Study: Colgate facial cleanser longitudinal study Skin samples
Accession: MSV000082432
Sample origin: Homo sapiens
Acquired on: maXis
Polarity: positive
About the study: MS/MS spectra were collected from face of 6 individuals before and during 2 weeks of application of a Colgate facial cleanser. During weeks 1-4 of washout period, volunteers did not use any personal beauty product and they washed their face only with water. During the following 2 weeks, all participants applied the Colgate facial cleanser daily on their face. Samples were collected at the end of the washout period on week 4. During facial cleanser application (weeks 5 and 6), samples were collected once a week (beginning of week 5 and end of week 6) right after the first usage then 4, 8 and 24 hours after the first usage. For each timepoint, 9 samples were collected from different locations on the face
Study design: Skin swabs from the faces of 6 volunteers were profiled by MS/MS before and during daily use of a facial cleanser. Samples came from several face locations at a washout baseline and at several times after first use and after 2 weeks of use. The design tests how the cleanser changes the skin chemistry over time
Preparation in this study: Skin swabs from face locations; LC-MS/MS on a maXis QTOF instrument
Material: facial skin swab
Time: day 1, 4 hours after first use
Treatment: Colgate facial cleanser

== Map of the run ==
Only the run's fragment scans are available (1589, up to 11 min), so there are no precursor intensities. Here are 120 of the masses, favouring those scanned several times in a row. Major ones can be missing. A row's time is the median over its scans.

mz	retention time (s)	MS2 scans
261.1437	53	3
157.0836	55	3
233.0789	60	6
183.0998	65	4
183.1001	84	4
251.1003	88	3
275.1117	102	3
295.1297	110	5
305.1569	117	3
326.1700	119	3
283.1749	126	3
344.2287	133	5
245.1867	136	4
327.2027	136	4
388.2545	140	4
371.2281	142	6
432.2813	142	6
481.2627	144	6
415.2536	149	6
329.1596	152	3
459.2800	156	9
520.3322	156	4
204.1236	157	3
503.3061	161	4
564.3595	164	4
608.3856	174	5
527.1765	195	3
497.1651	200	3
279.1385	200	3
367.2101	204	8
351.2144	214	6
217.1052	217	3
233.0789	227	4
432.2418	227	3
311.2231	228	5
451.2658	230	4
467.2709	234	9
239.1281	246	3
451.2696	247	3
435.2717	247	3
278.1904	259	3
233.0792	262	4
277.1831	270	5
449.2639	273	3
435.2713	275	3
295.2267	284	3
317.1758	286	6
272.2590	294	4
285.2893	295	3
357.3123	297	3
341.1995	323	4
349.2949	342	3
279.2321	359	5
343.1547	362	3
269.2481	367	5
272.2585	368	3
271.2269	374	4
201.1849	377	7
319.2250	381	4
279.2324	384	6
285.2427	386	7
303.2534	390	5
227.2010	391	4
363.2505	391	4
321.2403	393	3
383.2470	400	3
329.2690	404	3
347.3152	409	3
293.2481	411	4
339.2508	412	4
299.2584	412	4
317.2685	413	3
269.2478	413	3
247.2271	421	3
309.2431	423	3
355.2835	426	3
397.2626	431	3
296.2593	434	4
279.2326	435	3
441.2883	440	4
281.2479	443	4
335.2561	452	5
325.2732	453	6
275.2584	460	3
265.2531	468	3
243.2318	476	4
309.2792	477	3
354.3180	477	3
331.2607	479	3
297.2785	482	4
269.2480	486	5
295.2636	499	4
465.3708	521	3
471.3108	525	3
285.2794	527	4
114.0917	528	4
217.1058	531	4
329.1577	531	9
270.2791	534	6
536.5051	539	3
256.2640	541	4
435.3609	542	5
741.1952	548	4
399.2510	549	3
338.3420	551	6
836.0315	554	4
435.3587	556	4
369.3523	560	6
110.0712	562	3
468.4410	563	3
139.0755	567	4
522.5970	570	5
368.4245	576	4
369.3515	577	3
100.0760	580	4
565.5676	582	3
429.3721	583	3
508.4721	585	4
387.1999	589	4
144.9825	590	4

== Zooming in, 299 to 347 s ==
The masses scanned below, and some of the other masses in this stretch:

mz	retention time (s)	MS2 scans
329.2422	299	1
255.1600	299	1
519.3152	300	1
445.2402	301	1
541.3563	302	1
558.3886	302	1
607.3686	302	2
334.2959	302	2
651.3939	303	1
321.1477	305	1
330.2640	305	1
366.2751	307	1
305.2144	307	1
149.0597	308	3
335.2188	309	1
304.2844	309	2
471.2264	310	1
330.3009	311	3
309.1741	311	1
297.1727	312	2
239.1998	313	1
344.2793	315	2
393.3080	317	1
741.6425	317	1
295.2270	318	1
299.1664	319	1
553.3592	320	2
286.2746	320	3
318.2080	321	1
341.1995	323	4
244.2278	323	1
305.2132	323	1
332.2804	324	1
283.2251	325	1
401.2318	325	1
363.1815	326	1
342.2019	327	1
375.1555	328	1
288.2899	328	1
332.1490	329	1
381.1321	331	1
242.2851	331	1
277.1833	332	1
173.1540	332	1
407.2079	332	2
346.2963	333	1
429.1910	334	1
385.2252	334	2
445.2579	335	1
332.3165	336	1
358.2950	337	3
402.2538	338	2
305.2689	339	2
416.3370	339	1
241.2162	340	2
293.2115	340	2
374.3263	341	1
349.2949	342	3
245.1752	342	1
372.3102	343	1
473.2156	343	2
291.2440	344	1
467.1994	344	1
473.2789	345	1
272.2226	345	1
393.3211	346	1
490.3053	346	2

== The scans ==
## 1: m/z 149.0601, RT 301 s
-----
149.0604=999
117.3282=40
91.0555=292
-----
Best ion formula, uncertain: C9H9O2+. Possibly formed in the source.

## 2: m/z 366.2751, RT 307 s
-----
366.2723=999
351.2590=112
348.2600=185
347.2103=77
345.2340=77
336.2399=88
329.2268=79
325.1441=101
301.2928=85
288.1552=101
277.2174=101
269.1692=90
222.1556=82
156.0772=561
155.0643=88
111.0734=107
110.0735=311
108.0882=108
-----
Tentatively His-C14:0, CCCCCCCCCCCCCC(=O)NC(Cc1ncc[nH]1)C(=O)O or a related isomer (C20H35N3O3, [M+H]+).

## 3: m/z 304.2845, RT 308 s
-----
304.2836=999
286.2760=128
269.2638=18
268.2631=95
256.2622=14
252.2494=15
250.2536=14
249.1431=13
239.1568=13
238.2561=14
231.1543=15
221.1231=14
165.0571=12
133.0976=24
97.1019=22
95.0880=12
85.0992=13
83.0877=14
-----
Ion C17H38NO3+, likely [M+H]+ of C17H37NO3; structure open.
Fragment ions: m/z 97.1019 C7H13+; m/z 250.2536 C17H32N+ (3 H2O lost); m/z 256.2622 C16H34NO+ (CH4O2 lost); m/z 268.2631 C17H34NO+ (2 H2O lost); m/z 286.2760 C17H36NO2+ (H2O lost); m/z 304.2836 C17H38NO3+ (precursor)

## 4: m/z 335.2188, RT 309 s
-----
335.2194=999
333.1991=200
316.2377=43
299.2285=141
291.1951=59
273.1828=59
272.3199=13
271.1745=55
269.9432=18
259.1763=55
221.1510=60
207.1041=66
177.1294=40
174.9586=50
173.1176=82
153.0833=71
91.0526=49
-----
Best ion formula, uncertain: C18H32NaO4+. A better scan would help confirm this.

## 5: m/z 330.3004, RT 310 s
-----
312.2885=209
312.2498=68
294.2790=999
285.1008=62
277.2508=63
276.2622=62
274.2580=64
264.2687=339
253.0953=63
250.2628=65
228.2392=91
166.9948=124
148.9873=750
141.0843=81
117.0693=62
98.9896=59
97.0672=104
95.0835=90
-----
The ion is C19H40NO3+.
Fragment ions: m/z 117.0693 C9H9+; m/z 264.2687 C18H34N+; m/z 277.2508 C19H33O+ (2 H2O + NH3 lost); m/z 294.2790 C19H36NO+ (2 H2O lost); m/z 312.2885 C19H38NO2+ (H2O lost)

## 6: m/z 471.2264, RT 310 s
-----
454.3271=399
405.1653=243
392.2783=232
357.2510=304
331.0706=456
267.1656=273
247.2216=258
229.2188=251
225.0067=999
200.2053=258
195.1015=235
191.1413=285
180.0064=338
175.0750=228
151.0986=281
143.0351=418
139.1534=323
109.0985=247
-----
Best ion formula, uncertain: C20H39O10S+. A better scan would help confirm this.

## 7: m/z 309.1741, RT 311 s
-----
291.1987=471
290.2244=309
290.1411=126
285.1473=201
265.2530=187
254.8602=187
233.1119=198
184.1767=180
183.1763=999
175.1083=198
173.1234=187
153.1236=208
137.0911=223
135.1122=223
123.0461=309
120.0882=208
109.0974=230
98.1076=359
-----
Best ion formula, uncertain: C14H29O5S+. A better scan would help confirm this. Some main peaks are unassigned, so the spectrum may be mixed.

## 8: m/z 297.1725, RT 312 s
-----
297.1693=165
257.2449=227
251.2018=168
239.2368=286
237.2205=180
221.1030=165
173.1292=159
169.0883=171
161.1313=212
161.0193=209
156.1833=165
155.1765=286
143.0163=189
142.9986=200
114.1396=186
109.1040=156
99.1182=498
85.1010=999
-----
Low-mass fragments fit 85.1010 C6H13+.

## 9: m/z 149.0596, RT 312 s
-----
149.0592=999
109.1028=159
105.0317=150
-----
Best ion formula, uncertain: C9H9O2+. Possibly formed in the source.

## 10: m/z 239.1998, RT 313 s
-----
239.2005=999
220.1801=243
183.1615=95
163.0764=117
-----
Best ion formula, uncertain: C15H27O2+.

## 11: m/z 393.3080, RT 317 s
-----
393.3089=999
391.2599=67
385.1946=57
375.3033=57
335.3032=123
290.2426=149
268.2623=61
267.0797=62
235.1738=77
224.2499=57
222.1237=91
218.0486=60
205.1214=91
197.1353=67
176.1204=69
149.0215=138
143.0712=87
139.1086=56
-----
Likely Myristamidopropyl betaine, CCCCCCCCCCCCCC(=O)NCCC[N+](C)(C)CC(=O)[O-] or a close isomer (C21H42N2O3, [M+Na]+). A better scan would help confirm this.
Fragment ions: m/z 139.1086 C7H16NaO+; m/z 143.0712 C7H11O3+; m/z 205.1214 C13H17O2+; m/z 268.2623 C17H34NO+ (C4H8NNaO2 lost); m/z 290.2426 C17H33NNaO+ (C4H9NO2 lost); m/z 393.3089 C21H42N2NaO3+ (precursor)

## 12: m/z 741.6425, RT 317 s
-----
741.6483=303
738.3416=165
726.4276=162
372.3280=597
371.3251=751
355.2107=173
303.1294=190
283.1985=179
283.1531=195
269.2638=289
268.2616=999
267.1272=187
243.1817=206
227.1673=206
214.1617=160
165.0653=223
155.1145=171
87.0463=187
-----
Elutes with scan 11, and the two masses fit one molecule, C21H42N2O3, as [M+Na]+ there and [2M+H]+ here. That would make the ion C42H85N4O6+.
Fragment ions: m/z 165.0653 C8H9N2O2+; m/z 243.1817 C11H23N4O2+; m/z 283.1985 C10H27N4O5+; m/z 371.3251 C21H43N2O3+; m/z 372.3280 C25H42NO+; m/z 741.6483 C42H85N4O6+ (precursor)

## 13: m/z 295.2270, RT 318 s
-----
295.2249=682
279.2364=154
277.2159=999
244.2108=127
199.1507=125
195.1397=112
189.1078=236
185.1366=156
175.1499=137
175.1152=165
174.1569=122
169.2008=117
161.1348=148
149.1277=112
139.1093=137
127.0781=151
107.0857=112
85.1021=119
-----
The ion is C18H31O3+. Some main peaks are unassigned, so the spectrum may be mixed.

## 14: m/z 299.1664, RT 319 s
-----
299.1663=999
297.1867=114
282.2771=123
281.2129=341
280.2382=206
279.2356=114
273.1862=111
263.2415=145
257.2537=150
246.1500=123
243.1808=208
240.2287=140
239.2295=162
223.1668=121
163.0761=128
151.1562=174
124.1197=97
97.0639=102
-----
Best ion formula, uncertain: C19H23O3+. A better scan would help confirm this. Some main peaks are unassigned, so the spectrum may be mixed.

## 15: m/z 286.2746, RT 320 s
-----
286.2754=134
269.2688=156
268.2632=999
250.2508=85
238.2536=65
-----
Tentatively 1-aminoheptadec-3-ene-1,2-diol, CCCCCCCCCCCCCC=CC(O)C(N)O or a related isomer (C17H35NO2, [M+H]+).
Fragment ions: m/z 238.2536 C16H32N+ (CH4O2 lost); m/z 250.2508 C17H32N+ (2 H2O lost); m/z 268.2632 C17H34NO+ (H2O lost); m/z 286.2754 C17H36NO2+ (precursor)

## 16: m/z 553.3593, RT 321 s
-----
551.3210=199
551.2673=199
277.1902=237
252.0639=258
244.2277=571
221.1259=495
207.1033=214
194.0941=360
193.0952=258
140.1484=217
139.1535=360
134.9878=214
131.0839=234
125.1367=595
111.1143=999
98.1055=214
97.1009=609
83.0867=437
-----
Low-mass fragments fit 97.1009 C7H13+, 83.0867 C6H11+.

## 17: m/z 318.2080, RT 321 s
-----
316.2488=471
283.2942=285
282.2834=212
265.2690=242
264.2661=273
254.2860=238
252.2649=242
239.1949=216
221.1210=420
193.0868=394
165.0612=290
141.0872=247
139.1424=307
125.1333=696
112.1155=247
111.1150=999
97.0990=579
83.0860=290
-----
Best ion formula, uncertain: C16H32NO3S+. A better scan would help confirm this. Some main peaks are unassigned, so the spectrum may be mixed.

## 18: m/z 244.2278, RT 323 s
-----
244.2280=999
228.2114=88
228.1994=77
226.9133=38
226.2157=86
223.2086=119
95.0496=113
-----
Best ion formula, uncertain: C14H30NO2+. A better scan would help confirm this.

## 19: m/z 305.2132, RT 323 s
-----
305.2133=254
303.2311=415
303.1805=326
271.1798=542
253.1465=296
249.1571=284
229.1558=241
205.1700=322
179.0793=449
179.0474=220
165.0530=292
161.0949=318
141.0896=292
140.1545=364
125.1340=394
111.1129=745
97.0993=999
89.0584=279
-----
Best ion formula, uncertain: C16H33O3S+. A better scan would help confirm this. Some main peaks are unassigned, so the spectrum may be mixed.

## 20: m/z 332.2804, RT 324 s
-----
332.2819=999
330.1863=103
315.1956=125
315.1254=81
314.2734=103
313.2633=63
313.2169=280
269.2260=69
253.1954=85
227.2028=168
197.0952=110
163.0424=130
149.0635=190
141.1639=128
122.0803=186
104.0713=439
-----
Best ion formula, uncertain: C18H38NO4+. A better scan would help confirm this.

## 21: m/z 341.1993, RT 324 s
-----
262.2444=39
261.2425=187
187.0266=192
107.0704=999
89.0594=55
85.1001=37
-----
Tentatively 2-(2-undecoxyethoxy)ethyl hydrogen sulfate, CCCCCCCCCCCOCCOCCOS(=O)(=O)O or a related isomer (C15H32O6S, [M+H]+). Class: Organic sulfuric acids and derivatives.
Fragment ions: m/z 89.0594 C4H9O2+; m/z 107.0704 C4H11O3+; m/z 187.0266 C4H11O6S+ (C11H22 lost); m/z 261.2425 C15H33O3+ (SO3 lost)

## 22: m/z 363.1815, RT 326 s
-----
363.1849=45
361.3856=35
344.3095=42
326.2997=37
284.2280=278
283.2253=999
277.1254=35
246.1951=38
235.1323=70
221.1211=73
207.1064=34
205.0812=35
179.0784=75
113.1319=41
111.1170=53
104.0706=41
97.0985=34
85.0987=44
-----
Comes out with scan 21, and together they fit one molecule, C15H32O6S, as [M+H]+ there and [M+Na]+ here. Tentatively 2-(2-undecoxyethoxy)ethyl hydrogen sulfate, CCCCCCCCCCCOCCOCCOS(=O)(=O)O or a related isomer (C15H32O6S, [M+Na]+). Class: Organic sulfuric acids and derivatives. Another ion of the same compound would help confirm this.
Fragment ions: m/z 111.1170 C8H15+; m/z 113.1319 C8H17+; m/z 221.1211 C10H21O3S+ (C5H11NaO3 lost); m/z 283.2253 C15H32NaO3+ (SO3 lost); m/z 363.1849 C15H32NaO6S+ (precursor)

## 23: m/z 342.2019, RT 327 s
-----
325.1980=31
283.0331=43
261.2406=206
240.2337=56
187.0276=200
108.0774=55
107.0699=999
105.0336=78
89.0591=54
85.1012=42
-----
Ion C15H33O6S+, likely [M+H]+ of C15H32O6S; structure open. Class: Organic sulfuric acids and derivatives. The selected precursor is its M+1 isotope peak.

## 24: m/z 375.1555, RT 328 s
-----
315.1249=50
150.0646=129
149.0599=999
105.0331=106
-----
Best ion formula, uncertain: C19H23N2O6+. A better scan would help confirm this.
Fragment ions: m/z 105.0331 C7H5O+; m/z 149.0599 C9H9O2+

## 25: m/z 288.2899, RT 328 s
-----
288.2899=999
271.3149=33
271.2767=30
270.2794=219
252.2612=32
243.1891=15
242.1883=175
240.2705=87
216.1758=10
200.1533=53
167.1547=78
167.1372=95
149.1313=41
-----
Best ion formula, uncertain: C17H38NO2+.

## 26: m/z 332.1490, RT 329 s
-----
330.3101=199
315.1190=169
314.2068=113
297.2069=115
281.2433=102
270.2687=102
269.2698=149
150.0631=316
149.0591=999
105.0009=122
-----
Best ion formula, uncertain: C18H22NO5+. A better scan would help confirm this.

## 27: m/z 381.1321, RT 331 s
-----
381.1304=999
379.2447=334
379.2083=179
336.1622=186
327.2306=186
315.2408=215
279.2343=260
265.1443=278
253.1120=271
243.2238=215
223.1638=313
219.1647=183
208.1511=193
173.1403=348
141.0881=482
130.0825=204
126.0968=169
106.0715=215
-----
Best ion formula, uncertain: C20H22NaO6+. A better scan would help confirm this. Some main peaks are unassigned, so the spectrum may be mixed.

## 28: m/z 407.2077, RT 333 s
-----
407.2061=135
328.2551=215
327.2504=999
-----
Ion C17H36NaO7S+, likely [M+Na]+ of C17H36O7S; structure open. Class: Organic sulfuric acids and derivatives.
Fragment ions: m/z 327.2504 C17H36NaO4+ (SO3 lost); m/z 407.2061 C17H36NaO7S+ (precursor)
Possible structures for C17H36O7S [M+Na]+ (probability): 46% 2-[2-(2-undecoxyethoxy)ethoxy]ethyl hydrogen sulfate, CCCCCCCCCCCOCCOCCOCCOS(=O)(=O)O; 54% none of these

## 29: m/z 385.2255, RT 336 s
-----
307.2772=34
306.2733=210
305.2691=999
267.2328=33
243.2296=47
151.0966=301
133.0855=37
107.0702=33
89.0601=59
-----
Elutes with scan 28, and together they fit one molecule, C17H36O7S, as [M+Na]+ there and [M+H]+ here. Tentatively 2-[2-(2-undecoxyethoxy)ethoxy]ethyl hydrogen sulfate, CCCCCCCCCCCOCCOCCOCCOS(=O)(=O)O or a related isomer (C17H36O7S, [M+H]+). Class: Organic sulfuric acids and derivatives.
Fragment ions: m/z 89.0601 C4H9O2+; m/z 151.0966 C6H15O4+; m/z 243.2296 C15H31O2+ (C2H6O5S lost); m/z 305.2691 C17H37O4+ (SO3 lost)

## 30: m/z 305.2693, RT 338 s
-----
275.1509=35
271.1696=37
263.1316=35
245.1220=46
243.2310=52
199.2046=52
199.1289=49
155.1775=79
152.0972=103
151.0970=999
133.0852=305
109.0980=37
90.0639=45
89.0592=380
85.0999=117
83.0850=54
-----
Ion C17H37O4+, likely [M+H]+ of C17H36O4; structure open. Class: Organooxygen compounds.
Fragment ions: m/z 83.0850 C6H11+; m/z 85.0999 C6H13+; m/z 151.0970 C6H15O4+ (C11H22 lost); m/z 199.2046 C13H27O+ (C4H10O3 lost); m/z 243.2310 C15H31O2+ (C2H6O2 lost)
Possible structures for C17H36O4 [M+H]+ (probability): 59% 2-[2-(2-undecoxyethoxy)ethoxy]ethanol, CCCCCCCCCCCOCCOCCOCCO; 41% none of these

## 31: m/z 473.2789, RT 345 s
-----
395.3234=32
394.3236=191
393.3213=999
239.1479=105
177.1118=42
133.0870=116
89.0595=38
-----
Ion C21H45O9S+, likely [M+H]+ of C21H44O9S; structure open. Class: Organic sulfuric acids and derivatives.
Fragment ions: m/z 133.0870 C6H13O3+; m/z 177.1118 C8H17O4+; m/z 393.3213 C21H45O6+ (SO3 lost)
Possible structures for C21H44O9S [M+H]+ (probability): 20% CCCCCCCCCCCOCCOCCOCCOCCOCCOS(=O)(=O)O (in silico); 80% none of these

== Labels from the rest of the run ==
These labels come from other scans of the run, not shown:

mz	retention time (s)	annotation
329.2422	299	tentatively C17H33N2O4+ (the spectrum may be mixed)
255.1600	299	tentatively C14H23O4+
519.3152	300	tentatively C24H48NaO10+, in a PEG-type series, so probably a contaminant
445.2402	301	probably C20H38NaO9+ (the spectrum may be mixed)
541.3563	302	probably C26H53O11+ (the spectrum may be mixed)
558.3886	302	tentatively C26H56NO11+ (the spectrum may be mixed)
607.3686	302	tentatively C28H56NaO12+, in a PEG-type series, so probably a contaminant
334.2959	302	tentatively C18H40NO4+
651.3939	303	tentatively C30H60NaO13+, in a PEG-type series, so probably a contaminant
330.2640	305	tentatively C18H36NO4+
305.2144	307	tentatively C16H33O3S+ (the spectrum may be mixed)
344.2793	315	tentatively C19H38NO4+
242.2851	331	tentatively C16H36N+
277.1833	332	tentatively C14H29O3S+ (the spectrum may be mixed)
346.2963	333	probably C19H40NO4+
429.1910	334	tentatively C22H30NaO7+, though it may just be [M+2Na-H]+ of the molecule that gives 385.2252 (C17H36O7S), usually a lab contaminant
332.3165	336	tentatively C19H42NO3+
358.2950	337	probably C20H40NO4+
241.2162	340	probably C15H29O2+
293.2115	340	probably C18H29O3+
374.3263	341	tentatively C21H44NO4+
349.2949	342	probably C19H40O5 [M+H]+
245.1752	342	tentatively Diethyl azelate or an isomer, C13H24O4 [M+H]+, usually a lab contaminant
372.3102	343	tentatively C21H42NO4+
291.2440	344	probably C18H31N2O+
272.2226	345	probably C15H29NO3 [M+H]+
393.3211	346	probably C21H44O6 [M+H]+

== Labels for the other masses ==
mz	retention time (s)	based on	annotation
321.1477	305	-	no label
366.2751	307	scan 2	tentatively His-C14:0 or an isomer, C20H35N3O3 [M+H]+
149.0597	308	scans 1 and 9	tentatively C9H9O2+
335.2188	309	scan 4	tentatively C18H32NaO4+
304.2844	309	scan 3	probably C17H37NO3 [M+H]+
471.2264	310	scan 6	tentatively C20H39O10S+
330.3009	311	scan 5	C19H40NO3+
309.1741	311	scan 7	tentatively C14H29O5S+ (the spectrum may be mixed)
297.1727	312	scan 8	no label
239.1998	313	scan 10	tentatively C15H27O2+
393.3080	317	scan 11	likely Myristamidopropyl betaine or an isomer, C21H42N2O3 [M+Na]+, usually a lab contaminant
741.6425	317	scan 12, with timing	probably [2M+H]+ of the molecule that gives 393.3080 (likely Myristamidopropyl betaine or an isomer), usually a lab contaminant
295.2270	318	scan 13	probably C18H31O3+ (the spectrum may be mixed)
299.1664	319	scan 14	tentatively C19H23O3+ (the spectrum may be mixed)
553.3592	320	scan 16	no label
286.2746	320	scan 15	tentatively 1-aminoheptadec-3-ene-1,2-diol or an isomer, C17H35NO2 [M+H]+
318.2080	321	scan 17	tentatively C16H32NO3S+ (the spectrum may be mixed)
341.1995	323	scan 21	tentatively 2-(2-undecoxyethoxy)ethyl hydrogen sulfate or an isomer, C15H32O6S [M+H]+, usually a lab contaminant
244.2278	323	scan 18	tentatively C14H30NO2+
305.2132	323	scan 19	tentatively C16H33O3S+ (the spectrum may be mixed)
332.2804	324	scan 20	tentatively C18H38NO4+
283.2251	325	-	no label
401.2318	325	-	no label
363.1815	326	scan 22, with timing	probably [M+Na]+ of the molecule that gives 341.1995 (tentatively 2-(2-undecoxyethoxy)ethyl hydrogen sulfate or an isomer), usually a lab contaminant
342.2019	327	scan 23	perhaps an isotope peak of C15H33O6S+
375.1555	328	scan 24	tentatively C19H23N2O6+
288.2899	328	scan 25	tentatively C17H38NO2+
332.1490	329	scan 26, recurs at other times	tentatively C18H22NO5+ (perhaps background, or a peak's tail)
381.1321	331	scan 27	tentatively C20H22NaO6+ (the spectrum may be mixed)
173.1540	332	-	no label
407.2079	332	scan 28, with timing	probably [M+Na]+ of the molecule that gives 385.2252 (C17H36O7S), usually a lab contaminant
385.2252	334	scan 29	tentatively 2-[2-(2-undecoxyethoxy)ethoxy]ethyl hydrogen sulfate or an isomer, C17H36O7S [M+H]+, usually a lab contaminant
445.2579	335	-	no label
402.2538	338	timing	probably [M+NH4]+ of the molecule that gives 385.2252 (C17H36O7S), usually a lab contaminant
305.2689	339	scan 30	probably C17H36O4 [M+H]+
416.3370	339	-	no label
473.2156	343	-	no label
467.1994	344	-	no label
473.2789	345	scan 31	probably C21H44O9S [M+H]+
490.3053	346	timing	probably [M+NH4]+ of the molecule that gives 473.2789 (C21H44O9S)

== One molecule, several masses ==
- At 317 s, 2 masses probably come from one molecule, likely Myristamidopropyl betaine or an isomer (C21H42N2O3), usually a lab contaminant: 393.3080 [M+Na]+ and 741.6425 [2M+H]+.
- At 323 s, 2 masses probably come from one molecule, tentatively 2-(2-undecoxyethoxy)ethyl hydrogen sulfate or an isomer (C15H32O6S), usually a lab contaminant: 341.1995 [M+H]+ and 363.1815 [M+Na]+.
- At 334 s, 3 masses probably come from one molecule, tentatively 2-[2-(2-undecoxyethoxy)ethoxy]ethyl hydrogen sulfate or an isomer (C17H36O7S), usually a lab contaminant: 385.2252 [M+H]+, 407.2079 [M+Na]+ and 402.2538 [M+NH4]+.
- At 345 s, 2 masses probably come from one molecule, C21H44O9S: 473.2789 [M+H]+ and 490.3053 [M+NH4]+.